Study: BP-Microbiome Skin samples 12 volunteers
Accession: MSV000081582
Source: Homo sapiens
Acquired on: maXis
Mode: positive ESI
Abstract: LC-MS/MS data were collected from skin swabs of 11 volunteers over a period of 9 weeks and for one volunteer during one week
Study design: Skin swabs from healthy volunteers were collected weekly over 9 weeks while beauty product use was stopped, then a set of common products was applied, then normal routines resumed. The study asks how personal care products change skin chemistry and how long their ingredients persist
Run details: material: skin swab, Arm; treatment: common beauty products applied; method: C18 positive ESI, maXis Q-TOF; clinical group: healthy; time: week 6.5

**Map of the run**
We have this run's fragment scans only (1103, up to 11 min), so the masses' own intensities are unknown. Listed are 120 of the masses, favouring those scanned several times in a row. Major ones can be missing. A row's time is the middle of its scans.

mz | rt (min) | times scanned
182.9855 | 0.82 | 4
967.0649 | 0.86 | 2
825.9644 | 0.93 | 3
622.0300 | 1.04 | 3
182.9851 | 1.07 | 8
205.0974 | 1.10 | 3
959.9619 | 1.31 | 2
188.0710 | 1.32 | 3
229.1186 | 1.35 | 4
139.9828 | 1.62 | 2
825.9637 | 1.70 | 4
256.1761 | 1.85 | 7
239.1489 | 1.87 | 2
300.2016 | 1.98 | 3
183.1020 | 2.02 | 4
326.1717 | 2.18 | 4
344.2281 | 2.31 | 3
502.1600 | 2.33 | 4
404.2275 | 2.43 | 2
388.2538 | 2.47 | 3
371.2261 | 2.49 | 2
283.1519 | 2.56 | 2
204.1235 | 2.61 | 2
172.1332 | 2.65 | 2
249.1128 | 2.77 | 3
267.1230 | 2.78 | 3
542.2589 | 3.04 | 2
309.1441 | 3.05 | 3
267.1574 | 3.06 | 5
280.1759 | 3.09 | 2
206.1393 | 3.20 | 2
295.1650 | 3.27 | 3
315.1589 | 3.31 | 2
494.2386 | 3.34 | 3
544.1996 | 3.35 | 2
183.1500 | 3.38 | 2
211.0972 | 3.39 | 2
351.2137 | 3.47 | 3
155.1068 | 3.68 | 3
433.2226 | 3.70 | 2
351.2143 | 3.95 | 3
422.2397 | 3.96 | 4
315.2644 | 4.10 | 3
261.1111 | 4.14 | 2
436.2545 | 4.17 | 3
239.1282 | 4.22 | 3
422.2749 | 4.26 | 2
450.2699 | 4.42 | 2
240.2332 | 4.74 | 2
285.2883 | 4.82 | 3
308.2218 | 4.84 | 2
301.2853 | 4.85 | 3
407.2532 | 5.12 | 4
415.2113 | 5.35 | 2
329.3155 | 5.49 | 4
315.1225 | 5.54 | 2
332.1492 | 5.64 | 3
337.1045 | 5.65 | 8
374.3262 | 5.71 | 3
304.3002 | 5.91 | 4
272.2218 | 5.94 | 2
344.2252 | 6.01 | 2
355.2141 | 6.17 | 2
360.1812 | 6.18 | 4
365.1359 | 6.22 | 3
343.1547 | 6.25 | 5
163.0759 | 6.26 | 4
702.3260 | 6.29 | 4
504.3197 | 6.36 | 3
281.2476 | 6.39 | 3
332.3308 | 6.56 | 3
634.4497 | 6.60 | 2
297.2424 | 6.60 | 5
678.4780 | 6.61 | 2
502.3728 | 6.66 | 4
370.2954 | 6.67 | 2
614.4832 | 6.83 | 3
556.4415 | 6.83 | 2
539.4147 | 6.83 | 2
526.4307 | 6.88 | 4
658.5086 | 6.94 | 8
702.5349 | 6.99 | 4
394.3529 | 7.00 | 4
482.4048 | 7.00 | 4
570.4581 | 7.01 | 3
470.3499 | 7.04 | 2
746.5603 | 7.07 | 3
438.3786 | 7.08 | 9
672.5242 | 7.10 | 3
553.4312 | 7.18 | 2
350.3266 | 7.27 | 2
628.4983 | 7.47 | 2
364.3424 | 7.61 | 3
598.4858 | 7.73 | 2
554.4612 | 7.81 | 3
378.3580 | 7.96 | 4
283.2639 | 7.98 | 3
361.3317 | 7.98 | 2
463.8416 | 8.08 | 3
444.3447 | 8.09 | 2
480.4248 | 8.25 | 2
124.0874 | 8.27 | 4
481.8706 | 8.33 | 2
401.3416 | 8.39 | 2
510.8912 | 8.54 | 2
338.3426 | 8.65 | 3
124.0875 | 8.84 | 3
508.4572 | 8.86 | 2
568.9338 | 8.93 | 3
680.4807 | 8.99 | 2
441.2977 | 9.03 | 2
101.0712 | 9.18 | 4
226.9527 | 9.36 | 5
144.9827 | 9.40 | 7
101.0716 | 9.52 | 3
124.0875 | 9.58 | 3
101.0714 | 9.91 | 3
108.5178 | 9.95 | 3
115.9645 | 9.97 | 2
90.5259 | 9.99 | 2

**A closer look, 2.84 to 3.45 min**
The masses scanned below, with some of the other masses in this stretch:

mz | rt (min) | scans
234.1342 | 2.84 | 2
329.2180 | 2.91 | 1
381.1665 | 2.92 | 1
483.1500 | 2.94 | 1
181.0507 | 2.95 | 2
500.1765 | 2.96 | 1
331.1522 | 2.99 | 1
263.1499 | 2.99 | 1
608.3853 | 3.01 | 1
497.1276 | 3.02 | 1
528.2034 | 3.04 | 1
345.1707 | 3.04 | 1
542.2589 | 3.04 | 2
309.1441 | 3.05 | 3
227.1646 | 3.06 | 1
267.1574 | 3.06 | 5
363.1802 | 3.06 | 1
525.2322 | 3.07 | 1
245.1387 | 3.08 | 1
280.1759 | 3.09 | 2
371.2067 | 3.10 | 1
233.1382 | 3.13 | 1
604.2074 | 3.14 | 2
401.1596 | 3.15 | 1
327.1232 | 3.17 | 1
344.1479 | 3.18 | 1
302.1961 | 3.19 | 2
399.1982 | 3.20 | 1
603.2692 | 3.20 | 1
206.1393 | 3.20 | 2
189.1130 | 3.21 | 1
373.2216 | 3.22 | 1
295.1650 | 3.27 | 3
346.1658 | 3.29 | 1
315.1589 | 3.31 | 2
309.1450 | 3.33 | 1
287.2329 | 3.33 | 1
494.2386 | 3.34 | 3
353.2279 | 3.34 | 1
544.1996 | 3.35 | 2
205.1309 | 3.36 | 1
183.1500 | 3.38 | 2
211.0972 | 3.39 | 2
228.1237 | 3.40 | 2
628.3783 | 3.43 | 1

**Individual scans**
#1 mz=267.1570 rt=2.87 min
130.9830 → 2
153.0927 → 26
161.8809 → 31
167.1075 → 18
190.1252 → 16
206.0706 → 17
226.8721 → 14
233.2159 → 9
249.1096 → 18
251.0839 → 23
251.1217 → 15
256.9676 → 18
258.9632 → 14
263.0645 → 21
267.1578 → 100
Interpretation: Tentative composition C15H23O4+. A better scan would help confirm this. Much of the strong signal is not assigned to this ion.

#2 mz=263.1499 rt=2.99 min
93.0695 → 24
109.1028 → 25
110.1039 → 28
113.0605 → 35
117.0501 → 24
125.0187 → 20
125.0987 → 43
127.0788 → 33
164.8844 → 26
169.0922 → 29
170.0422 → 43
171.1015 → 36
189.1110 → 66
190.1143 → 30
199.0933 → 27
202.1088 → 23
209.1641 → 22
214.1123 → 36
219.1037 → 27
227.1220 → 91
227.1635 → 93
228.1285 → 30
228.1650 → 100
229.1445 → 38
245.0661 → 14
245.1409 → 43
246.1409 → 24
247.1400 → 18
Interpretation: The ion is C12H23O6+. A better scan would help confirm this. Much of the strong signal is not assigned to this ion.

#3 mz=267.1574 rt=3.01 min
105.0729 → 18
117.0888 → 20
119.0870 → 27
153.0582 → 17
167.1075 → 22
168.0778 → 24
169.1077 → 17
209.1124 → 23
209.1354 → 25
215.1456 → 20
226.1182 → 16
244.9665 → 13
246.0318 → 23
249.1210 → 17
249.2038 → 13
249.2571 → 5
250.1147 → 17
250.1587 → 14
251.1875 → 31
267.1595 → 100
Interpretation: Tentative composition C15H23O4+. A better scan would help confirm this. Much of the strong signal is not assigned to this ion.

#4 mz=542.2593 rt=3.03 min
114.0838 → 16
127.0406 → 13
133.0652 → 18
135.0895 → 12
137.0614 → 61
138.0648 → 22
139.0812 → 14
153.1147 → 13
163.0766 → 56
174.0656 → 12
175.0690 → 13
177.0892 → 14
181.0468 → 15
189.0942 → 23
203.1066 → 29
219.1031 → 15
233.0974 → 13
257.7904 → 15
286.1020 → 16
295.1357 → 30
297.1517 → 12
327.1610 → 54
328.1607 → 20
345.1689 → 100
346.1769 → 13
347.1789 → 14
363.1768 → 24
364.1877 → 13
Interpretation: Tentative composition C26H40NO11+. Confidence 0.78.
Assigned peaks:
133.0652 = C9H9O+
163.0766 = C10H11O2+
203.1066 = C13H15O2+
219.1031 = C13H15O3+
233.0974 = C17H13O+
328.1607 = C12H26NO9+
345.1689 = C20H25O5+
363.1768 = C20H27O6+

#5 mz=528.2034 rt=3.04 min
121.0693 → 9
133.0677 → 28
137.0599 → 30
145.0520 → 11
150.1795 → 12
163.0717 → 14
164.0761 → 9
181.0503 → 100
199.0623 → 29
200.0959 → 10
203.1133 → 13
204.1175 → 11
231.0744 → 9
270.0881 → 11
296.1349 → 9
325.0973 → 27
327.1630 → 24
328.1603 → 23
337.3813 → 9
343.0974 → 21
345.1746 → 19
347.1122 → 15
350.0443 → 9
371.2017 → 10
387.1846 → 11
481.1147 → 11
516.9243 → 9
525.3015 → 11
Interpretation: Tentative composition C24H34NO12+. A better scan would help confirm this. Confidence 0.79.
Assigned peaks:
137.0599 = C8H9O2+
181.0503 = C9H9O4+
296.1349 = C11H22NO8+
327.1630 = C13H27O9+
328.1603 = C12H26NO9+
347.1122 = C18H19O7+

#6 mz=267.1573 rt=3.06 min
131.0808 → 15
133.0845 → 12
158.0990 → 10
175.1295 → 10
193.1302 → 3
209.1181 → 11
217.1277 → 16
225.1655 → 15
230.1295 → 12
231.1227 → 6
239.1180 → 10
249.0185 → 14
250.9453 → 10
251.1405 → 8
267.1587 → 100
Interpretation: Tentative composition C15H23O4+. A better scan would help confirm this.

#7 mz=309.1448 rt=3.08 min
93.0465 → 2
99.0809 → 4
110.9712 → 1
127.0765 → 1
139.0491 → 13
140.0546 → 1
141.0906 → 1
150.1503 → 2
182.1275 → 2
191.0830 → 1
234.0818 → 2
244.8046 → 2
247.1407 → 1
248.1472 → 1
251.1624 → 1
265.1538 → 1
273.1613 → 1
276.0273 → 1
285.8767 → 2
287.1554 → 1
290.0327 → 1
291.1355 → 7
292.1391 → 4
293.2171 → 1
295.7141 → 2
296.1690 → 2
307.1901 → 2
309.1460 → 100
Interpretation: Tentative composition C15H21N2O5+. A better scan would help confirm this. Confidence 0.73.
Possible structures for C15H20N2O5 [M+H]+ (probability):
0.29 2-[3-(3-nitroanilino)-3-oxopropyl]hexanoic acid, CCCCC(CCC(=O)Nc1cccc([N+](=O)[O-])c1)C(=O)O
0.71 not listed
Assigned peaks:
99.0809 = C6H11O+
127.0765 = C7H11O2+
139.0491 = C6H7N2O2+
141.0906 = C8H13O2+
191.0830 = C10H11N2O2+
265.1538 = C14H21N2O3+
291.1355 = C15H19N2O4+
309.1460 = C15H21N2O5+ precursor

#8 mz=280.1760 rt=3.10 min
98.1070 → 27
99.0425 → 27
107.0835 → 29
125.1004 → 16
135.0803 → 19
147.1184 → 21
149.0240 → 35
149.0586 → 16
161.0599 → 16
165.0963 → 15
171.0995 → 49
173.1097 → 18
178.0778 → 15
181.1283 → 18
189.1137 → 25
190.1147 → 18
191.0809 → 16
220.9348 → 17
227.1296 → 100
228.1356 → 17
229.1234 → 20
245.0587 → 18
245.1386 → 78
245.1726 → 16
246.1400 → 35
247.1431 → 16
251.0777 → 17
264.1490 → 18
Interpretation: Tentative composition C12H26NO6+. Much of the strong signal is not assigned to this ion.

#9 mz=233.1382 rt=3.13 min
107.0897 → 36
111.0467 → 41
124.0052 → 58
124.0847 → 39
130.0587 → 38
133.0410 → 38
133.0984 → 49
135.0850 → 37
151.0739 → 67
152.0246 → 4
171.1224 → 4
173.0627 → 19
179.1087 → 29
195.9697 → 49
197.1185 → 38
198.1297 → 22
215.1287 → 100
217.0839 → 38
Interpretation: Tentative composition C11H21O5+. Much of the strong signal is not assigned to this ion.

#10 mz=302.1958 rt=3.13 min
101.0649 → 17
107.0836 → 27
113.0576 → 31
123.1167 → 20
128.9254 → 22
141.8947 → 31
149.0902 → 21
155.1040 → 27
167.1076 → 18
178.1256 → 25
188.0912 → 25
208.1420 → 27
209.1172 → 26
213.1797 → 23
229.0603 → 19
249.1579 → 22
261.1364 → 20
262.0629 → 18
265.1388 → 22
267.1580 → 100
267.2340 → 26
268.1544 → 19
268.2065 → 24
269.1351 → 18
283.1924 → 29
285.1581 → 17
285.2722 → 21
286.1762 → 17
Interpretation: Tentative composition C15H28NO5+. A better scan would help confirm this. Much of the strong signal is not assigned to this ion.

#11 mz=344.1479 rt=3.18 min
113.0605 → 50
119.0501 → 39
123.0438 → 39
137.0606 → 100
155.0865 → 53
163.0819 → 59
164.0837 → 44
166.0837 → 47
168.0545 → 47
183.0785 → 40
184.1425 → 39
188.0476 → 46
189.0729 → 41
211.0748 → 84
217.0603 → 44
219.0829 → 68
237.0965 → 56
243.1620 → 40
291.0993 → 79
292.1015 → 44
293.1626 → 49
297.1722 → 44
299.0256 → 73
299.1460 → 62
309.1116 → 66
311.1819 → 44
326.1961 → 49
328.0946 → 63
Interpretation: Tentative composition C19H22NO5+. A better scan would help confirm this. Much of the strong signal is not assigned to this ion.

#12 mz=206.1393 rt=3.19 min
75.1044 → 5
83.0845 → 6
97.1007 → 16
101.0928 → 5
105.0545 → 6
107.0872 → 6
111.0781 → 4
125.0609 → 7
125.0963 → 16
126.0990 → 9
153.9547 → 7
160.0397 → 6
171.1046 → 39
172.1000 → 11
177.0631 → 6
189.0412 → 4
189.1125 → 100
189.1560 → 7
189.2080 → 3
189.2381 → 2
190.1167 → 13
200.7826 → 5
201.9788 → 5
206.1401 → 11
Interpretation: [M+NH4]+ of C9H16O4, probably Azelaic acid, O=C(O)CCCCCCCC(=O)O. Confidence 0.84. Class: Fatty Acyls. A better scan would help confirm this.
Possible structures for C9H16O4 [M+NH4]+ (probability):
0.84 Azelaic acid, O=C(O)CCCCCCCC(=O)O
0.16 not listed
Assigned peaks:
83.0845 = C6H11+
97.1007 = C7H13+
105.0545 = C4H9O3+
125.0609 = C7H9O2+
125.0963 = C8H13O+
189.1125 = C9H17O4+
206.1401 = C9H20NO4+ precursor

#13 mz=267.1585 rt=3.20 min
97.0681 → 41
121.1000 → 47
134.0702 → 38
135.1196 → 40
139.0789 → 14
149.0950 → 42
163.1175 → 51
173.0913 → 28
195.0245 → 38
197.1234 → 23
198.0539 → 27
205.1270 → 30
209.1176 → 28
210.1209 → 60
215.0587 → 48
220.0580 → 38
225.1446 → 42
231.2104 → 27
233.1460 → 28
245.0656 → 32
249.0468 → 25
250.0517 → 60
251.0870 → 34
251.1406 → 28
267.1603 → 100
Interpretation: Tentative composition C15H23O4+. A better scan would help confirm this. Much of the strong signal is not assigned to this ion.

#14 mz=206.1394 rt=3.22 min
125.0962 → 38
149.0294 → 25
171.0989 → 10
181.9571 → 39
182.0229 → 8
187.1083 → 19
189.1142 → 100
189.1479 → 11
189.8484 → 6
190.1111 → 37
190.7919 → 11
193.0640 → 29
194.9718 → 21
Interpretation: The ion is C9H20NO4+. A better scan would help confirm this. Much of the strong signal is not assigned to this ion.

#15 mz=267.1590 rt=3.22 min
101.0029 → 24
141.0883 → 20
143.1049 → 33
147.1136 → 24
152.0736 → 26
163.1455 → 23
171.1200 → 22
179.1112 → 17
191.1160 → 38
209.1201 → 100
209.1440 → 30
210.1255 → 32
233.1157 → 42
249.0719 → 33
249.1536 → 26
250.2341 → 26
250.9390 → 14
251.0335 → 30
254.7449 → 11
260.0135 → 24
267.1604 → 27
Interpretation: The ion is C15H23O4+. A better scan would help confirm this. Much of the strong signal is not assigned to this ion.

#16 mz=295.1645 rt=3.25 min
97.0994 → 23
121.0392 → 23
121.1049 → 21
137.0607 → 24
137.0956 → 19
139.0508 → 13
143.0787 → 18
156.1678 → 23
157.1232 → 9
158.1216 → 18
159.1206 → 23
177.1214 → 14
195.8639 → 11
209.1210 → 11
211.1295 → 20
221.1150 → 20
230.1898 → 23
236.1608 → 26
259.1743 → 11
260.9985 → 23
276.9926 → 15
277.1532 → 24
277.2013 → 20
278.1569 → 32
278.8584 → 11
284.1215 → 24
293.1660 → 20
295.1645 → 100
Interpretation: Mass differences fit H2O to 277.1532. Small ions: 157.1232 C9H17O2+.

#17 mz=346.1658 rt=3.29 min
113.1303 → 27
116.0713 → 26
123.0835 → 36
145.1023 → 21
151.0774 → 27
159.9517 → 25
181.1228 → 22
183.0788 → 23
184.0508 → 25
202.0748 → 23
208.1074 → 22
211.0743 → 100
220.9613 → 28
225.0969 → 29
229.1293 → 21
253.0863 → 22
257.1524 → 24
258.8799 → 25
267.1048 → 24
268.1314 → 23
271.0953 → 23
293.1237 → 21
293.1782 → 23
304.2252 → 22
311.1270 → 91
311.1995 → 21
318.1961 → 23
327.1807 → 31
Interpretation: Tentative composition C19H24NO5+. Another ion of the same compound would help confirm this.

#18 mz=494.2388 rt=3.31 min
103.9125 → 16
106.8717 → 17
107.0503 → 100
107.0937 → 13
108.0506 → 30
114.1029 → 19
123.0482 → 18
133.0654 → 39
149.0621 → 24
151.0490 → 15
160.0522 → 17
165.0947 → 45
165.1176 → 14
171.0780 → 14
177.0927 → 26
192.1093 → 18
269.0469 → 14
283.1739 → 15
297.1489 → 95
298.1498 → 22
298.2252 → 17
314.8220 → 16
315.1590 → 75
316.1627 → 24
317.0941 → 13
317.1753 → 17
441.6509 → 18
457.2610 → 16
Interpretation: [M+NH4]+ of C25H32O9; probably O=C(CCc1ccc(O)cc1)CC(CCc1ccc(O)cc1)OC1OC(CO)C(O)C(O)C1O or a near isomer.

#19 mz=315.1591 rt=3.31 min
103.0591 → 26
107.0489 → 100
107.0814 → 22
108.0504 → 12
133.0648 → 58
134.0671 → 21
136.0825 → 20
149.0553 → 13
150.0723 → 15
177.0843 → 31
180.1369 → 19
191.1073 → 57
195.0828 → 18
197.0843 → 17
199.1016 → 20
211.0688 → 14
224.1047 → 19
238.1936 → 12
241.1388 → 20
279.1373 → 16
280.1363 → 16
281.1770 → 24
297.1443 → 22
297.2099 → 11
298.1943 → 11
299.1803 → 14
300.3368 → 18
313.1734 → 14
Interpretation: Tentative composition C19H23O4+. Possibly formed in the source. Much of the strong signal is not assigned to this ion.

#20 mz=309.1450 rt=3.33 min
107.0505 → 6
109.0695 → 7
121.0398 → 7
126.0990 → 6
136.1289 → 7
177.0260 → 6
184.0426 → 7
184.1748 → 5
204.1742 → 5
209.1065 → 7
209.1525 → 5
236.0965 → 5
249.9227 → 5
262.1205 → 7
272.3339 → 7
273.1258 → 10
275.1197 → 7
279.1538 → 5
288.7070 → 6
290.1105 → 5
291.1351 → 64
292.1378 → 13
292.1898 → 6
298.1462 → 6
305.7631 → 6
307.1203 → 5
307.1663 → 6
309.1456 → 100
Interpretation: Ion C15H21N2O5+, likely [M+H]+ of C15H20N2O5; structure open. A better scan would help confirm this. Confidence 0.78.
Assigned peaks:
121.0398 = C6H5N2O+
209.1065 = C14H13N2+
209.1525 = C13H21O2+
291.1351 = C15H19N2O4+
309.1456 = C15H21N2O5+ precursor

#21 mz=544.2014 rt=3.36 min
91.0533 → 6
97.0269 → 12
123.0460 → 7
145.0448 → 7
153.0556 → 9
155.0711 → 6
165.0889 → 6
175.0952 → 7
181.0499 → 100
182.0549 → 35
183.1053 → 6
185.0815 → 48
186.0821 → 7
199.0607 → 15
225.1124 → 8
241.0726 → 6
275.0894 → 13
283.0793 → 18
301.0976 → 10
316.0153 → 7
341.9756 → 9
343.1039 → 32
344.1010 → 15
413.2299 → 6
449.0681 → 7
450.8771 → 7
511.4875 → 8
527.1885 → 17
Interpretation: Ion C24H34NO13+, likely [M+NH4]+ of C24H30O13; structure open. Confidence 0.70.
Possible structures for C24H30O13 [M+NH4]+ (probability):
0.20 COc1cc(C(=O)OCC2OC(Oc3cc(OC)c(OC)c(OC)c3)C(O)C(O)C2O)cc(OC)c1O
0.80 not listed
Assigned peaks:
91.0533 = C7H7+
97.0269 = C5H5O2+
153.0556 = C8H9O3+
155.0711 = C8H11O3+
175.0952 = C8H15O4+
181.0499 = C9H9O4+
185.0815 = C9H13O4+
199.0607 = C9H11O5+
225.1124 = C12H17O4+
275.0894 = C15H15O5+
283.0793 = C13H15O7+
316.0153 = C7H10NO13+
343.1039 = C15H19O9+

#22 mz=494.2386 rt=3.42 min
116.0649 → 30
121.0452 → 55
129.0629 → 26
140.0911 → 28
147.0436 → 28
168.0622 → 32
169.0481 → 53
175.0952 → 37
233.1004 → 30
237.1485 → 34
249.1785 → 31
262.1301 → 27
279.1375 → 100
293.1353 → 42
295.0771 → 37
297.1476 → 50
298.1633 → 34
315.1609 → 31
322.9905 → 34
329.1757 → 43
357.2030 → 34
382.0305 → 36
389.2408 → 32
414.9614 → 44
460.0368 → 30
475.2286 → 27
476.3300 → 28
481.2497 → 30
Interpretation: The ion is C25H36NO9+. A better scan would help confirm this. Much of the strong signal is not assigned to this ion.

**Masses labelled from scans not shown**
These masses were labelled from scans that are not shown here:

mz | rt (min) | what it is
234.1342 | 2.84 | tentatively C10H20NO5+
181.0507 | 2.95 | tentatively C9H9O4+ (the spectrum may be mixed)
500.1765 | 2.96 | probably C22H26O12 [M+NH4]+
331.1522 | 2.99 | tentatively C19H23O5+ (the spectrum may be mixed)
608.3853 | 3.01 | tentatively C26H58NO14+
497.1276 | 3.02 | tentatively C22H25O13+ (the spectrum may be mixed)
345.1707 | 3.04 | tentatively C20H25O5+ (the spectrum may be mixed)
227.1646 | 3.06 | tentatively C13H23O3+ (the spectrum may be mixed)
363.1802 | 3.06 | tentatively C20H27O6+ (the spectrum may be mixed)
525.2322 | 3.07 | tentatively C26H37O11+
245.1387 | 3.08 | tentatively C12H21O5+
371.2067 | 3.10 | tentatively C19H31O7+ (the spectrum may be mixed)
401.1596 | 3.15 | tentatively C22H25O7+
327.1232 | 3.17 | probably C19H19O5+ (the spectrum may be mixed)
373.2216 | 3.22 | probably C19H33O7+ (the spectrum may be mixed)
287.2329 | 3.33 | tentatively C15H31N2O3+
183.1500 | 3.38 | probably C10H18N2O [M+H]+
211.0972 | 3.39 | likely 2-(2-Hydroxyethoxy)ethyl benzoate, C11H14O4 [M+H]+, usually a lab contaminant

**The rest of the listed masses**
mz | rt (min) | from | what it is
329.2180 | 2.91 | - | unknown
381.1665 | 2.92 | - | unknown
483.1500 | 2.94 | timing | probably [M+H]+ of the molecule that gives 500.1765 (C22H26O12)
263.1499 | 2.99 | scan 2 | probably C12H23O6+ (the spectrum may be mixed)
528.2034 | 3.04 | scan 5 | tentatively C24H34NO12+
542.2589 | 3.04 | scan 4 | tentatively C26H40NO11+
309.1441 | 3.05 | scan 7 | tentatively C15H21N2O5+
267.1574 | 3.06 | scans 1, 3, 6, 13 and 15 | tentatively C15H23O4+ (the spectrum may be mixed)
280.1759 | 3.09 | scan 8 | tentatively C12H26NO6+ (the spectrum may be mixed)
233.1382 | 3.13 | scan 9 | tentatively C11H21O5+ (the spectrum may be mixed)
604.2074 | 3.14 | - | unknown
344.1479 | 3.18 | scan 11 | tentatively C19H22NO5+ (the spectrum may be mixed)
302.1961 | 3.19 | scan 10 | tentatively C15H28NO5+ (the spectrum may be mixed)
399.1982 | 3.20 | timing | probably [2M+Na]+ of the molecule that gives 206.1393 (likely Azelaic acid)
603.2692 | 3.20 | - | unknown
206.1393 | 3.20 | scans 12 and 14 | likely Azelaic acid, C9H16O4 [M+NH4]+
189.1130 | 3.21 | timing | probably [M+H]+ of the molecule that gives 206.1393 (likely Azelaic acid)
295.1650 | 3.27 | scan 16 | unknown
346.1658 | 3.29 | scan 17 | tentatively C19H24NO5+
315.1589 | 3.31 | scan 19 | tentatively C19H23O4+ (the spectrum may be mixed)
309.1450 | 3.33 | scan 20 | probably C15H20N2O5 [M+H]+
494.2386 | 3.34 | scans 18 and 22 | likely O=C(CCc1ccc(O)cc1)CC(CCc1ccc(O)cc1)OC1OC(CO)C(O)C(O)C1O or an isomer, C25H32O9 [M+NH4]+
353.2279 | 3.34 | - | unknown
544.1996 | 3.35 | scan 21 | probably C24H30O13 [M+NH4]+
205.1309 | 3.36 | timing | probably [M+Na]+ of the molecule that gives 183.1500 (C10H18N2O)
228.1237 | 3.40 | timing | probably [M+NH4]+ of the molecule that gives 211.0972 (likely 2-(2-Hydroxyethoxy)ethyl benzoate), usually a lab contaminant
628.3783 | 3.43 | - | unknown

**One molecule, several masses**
- At 2.96 min, 2 masses probably come from one molecule, C22H26O12: 500.1765 [M+NH4]+ and 483.1500 [M+H]+.
- At 3.20 min, 3 masses probably come from one molecule, likely Azelaic acid (C9H16O4): 206.1393 [M+NH4]+, 189.1130 [M+H]+ and 399.1982 [2M+Na]+.
- At 3.38 min, 2 masses probably come from one molecule, C10H18N2O: 183.1500 [M+H]+ and 205.1309 [M+Na]+.
- At 3.39 min, 2 masses probably come from one molecule, likely 2-(2-Hydroxyethoxy)ethyl benzoate (C11H14O4), usually a lab contaminant: 211.0972 [M+H]+ and 228.1237 [M+NH4]+.